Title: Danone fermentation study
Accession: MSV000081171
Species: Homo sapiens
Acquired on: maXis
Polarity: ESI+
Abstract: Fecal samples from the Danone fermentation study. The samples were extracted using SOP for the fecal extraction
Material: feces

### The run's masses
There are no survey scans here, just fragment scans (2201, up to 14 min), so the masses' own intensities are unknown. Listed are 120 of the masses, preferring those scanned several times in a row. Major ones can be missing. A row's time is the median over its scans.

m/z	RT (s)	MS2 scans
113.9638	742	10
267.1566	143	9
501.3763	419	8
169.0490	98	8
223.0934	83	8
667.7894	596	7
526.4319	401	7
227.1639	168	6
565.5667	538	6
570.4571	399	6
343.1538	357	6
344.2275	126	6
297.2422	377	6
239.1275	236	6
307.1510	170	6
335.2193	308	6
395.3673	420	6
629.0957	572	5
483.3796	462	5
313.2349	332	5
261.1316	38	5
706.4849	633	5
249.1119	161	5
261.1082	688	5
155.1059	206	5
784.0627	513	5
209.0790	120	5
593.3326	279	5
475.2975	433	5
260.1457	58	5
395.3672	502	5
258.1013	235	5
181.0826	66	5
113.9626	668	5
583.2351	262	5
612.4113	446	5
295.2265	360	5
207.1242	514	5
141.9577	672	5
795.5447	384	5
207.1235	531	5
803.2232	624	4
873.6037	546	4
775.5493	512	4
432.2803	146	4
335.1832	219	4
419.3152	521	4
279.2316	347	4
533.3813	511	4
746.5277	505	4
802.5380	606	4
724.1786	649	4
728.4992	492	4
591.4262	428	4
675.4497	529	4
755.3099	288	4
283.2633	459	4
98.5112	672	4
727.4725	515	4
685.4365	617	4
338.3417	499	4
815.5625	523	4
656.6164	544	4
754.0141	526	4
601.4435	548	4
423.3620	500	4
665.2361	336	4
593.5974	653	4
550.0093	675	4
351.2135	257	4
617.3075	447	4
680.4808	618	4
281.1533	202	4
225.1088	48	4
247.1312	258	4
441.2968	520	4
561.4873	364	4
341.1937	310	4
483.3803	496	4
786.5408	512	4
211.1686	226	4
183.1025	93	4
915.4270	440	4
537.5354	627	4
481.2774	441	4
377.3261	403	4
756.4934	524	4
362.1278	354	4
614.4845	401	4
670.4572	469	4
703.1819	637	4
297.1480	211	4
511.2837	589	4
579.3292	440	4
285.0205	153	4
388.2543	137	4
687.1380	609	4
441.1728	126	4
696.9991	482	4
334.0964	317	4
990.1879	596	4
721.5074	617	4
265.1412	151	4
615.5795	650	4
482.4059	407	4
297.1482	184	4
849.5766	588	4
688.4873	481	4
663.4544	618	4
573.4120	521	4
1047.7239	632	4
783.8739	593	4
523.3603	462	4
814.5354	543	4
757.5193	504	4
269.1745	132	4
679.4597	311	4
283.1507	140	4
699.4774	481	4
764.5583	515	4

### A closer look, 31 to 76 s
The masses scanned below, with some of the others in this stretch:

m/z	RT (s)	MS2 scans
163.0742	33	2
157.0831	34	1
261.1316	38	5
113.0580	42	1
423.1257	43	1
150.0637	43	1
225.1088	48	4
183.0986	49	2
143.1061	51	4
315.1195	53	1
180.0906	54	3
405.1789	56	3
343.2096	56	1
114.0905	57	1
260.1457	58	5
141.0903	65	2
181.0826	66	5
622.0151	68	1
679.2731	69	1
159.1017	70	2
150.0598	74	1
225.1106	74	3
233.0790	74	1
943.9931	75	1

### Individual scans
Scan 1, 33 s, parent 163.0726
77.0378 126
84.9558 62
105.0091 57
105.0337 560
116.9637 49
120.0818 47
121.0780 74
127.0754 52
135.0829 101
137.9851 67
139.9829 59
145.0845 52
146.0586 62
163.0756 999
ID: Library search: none. No formula scored well. By mass alone: 127.0754 C7H11O2+.

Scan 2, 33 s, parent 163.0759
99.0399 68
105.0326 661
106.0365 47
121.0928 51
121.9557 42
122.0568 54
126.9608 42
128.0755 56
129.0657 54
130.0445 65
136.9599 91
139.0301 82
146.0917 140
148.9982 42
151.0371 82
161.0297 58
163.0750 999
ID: The ion is C10H11O2+. This scan alone may not settle the call. Confidence 0.95.
Structure candidates, most likely first:
- Allyl benzoate, C=CCOC(=O)c1ccccc1 as [M+H]+ (0.34)
- Benzoylacetone, CC(=O)CC(=O)c1ccccc1 as [M+H]+ (0.10)
- 3-hydroxypropyl benzoate, O=C(OCCCO)c1ccccc1 as [M+H-H2O]+ (0.05)
- something else (0.51)
Fragment ions:
- 105.0326 C7H5O+ loss of C3H6O
- 163.0750 precursor

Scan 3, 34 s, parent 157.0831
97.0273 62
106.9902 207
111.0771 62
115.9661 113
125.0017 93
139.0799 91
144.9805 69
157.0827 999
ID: Ion formula probably C6H14NaO3+. This spectrum alone may not be enough to confirm it.

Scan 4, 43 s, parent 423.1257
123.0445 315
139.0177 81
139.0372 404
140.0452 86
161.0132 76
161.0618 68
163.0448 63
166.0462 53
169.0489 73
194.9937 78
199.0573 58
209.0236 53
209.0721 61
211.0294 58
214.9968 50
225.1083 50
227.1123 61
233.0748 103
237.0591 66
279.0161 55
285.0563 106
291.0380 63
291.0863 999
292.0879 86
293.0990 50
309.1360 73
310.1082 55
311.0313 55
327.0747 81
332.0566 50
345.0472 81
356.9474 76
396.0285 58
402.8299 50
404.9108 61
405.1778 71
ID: Ion formula probably C18H24NaO10+. Confidence 0.63.
Fragment ions:
- 123.0445 C7H7O2+
- 139.0372 C5H8NaO3+
- 169.0489 C8H9O4+
- 199.0573 C7H12NaO5+
- 225.1083 C10H18NaO4+ loss of C8H6O6
- 227.1123 C8H19O7+ loss of C10H5NaO3
- 285.0563 C10H14NaO8+ loss of C8H10O2
- 291.0863 C15H15O6+
- 293.0990 C13H18NaO6+ loss of C5H6O4

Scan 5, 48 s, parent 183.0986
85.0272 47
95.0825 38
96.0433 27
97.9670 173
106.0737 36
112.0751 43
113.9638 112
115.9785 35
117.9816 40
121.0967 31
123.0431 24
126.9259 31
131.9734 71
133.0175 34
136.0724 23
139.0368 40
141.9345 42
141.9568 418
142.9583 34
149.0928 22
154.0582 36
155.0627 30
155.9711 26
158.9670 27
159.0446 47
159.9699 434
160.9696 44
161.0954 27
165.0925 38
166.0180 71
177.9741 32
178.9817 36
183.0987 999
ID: Reads as inorganic or metal-containing ion. Confidence 0.80.

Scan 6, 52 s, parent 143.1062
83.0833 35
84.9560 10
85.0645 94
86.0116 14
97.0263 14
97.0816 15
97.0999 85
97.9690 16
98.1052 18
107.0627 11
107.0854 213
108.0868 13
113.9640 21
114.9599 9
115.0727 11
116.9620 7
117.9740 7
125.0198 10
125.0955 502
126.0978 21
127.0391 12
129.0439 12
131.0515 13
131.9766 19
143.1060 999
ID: Likely formula C8H14O2 ([M+H]+, ion C8H15O2+). This scan alone may not settle the call. Confidence 0.74.
Fragment ions:
- 85.0645 C5H9O+ loss of C3H6O
- 107.0854 C8H11+ loss of 2 H2O
- 125.0955 C8H13O+ loss of H2O
- 143.1060 precursor

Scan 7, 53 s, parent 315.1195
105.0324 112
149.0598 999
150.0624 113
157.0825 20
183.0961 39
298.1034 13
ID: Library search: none. No formula scored well.

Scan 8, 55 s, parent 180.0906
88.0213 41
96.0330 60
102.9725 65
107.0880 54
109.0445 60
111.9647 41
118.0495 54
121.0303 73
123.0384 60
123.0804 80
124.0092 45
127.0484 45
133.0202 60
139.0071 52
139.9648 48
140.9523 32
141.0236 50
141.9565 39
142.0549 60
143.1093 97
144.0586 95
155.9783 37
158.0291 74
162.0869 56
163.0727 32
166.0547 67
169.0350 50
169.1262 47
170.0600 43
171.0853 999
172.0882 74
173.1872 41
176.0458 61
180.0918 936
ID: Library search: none. No formula scored well. By mass alone: 123.0804 C8H11O+.

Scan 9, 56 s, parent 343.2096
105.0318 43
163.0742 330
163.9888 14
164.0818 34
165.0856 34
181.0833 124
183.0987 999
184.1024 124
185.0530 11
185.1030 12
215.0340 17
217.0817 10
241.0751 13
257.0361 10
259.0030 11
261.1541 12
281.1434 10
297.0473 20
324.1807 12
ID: The ion is C16H32NaO6+. This scan alone may not settle the call. Confidence 0.95.
Fragment ions:
- 163.0742 C10H11O2+
- 181.0833 C8H14NaO3+ loss of C8H18O3
- 183.0987 C8H16NaO3+ loss of C8H16O3

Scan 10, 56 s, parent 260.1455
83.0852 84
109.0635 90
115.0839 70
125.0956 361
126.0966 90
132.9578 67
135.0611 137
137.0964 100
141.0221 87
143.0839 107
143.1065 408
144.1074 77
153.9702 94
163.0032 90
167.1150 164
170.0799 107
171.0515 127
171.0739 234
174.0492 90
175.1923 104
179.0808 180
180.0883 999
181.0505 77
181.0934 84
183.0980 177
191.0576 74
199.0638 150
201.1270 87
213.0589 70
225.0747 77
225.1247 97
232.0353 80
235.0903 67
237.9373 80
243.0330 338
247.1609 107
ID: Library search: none. No formula scored well. By mass alone: 83.0852 C6H11+.

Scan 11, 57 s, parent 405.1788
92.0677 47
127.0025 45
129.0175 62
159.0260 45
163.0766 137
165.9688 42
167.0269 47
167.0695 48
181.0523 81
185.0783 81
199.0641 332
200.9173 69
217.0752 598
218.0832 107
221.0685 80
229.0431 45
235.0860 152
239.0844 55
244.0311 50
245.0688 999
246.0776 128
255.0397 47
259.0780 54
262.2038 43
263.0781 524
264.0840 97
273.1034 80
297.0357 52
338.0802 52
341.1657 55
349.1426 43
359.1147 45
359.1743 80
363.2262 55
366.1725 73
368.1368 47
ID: Ion formula probably C24H25N2O4+. This scan alone may not settle the call. Confidence 0.68.
Fragment ions:
- 127.0025 C5H3O4+
- 129.0175 C5H5O4+
- 167.0695 C9H11O3+
- 217.0752 C15H9N2+ loss of C9H16O4
- 218.0832 C15H10N2+•
- 235.0860 C15H11N2O+ loss of C9H14O3
- 239.0844 C19H11+ loss of C5H14N2O4
- 245.0688 C13H11NO4+•
- 246.0776 C16H10N2O+•
- 255.0397 C13H7N2O4+ loss of C11H18
- 273.1034 C18H13N2O+ loss of C6H12O3
- 341.1657 C23H21N2O+ loss of CH2O2 + H2O
- 349.1426 C22H21O4+ loss of C2H4N2
- 359.1743 C23H23N2O2+ loss of CH2O2

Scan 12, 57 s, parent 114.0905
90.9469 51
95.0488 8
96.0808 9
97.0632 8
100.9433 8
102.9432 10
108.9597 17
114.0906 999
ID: Reads as inorganic or metal-containing ion. Confidence 0.80.

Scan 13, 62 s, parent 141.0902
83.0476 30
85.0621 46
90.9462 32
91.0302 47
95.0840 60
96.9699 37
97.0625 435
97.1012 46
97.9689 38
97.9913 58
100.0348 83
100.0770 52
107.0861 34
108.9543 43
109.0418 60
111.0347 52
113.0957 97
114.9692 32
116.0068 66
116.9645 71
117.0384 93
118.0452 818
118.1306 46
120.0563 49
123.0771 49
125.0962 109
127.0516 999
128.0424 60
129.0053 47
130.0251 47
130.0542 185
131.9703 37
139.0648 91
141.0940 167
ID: The ion is C8H13O2+. This scan alone may not settle the call. Some main peaks are unassigned, so the spectrum may be mixed.

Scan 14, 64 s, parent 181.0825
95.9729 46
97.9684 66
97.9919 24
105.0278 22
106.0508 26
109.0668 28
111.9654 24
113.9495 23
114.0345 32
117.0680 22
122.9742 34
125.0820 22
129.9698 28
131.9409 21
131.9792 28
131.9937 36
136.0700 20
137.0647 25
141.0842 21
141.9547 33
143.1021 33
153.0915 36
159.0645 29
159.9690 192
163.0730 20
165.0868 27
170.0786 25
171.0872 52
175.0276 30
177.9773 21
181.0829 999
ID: Reads as inorganic or metal-containing ion. This scan alone may not settle the call. Confidence 0.68.

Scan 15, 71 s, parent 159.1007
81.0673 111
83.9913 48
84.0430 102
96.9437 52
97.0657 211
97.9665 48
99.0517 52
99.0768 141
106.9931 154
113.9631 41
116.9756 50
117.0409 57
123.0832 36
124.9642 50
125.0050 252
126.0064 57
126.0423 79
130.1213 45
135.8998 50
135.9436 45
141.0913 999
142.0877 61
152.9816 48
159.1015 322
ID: Likely formula C8H14O3 ([M+H]+, ion C8H15O3+). This scan alone may not settle the call. Confidence 0.87.
Fragment ions:
- 141.0913 C8H13O2+ loss of H2O
- 159.1015 precursor

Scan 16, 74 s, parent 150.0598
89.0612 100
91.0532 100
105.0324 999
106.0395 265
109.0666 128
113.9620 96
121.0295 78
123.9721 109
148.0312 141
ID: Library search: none. No formula scored well.

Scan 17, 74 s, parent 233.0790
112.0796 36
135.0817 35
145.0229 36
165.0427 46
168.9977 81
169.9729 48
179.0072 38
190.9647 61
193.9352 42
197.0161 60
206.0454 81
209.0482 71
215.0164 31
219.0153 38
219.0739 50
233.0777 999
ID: Ion formula probably C11H14NaO4+. This scan alone may not settle the call.

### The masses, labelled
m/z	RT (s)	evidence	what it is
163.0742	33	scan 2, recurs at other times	probably C10H11O2+ (perhaps background, or a peak's tail)
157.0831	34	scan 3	tentatively C6H14NaO3+
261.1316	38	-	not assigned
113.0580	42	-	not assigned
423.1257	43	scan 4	tentatively C18H24NaO10+
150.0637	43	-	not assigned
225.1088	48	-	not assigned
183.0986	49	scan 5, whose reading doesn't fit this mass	not assigned
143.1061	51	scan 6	probably C8H14O2 [M+H]+
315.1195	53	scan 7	not assigned
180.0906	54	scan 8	not assigned
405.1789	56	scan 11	tentatively C24H25N2O4+
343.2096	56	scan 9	probably C16H32NaO6+
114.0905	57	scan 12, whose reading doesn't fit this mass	not assigned
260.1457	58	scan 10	not assigned
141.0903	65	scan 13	probably C8H13O2+ (the spectrum may be mixed)
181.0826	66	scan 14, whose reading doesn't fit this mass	not assigned
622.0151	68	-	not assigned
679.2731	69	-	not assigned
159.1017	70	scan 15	probably C8H14O3 [M+H]+
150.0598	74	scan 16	not assigned
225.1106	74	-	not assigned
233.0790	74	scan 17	tentatively C11H14NaO4+
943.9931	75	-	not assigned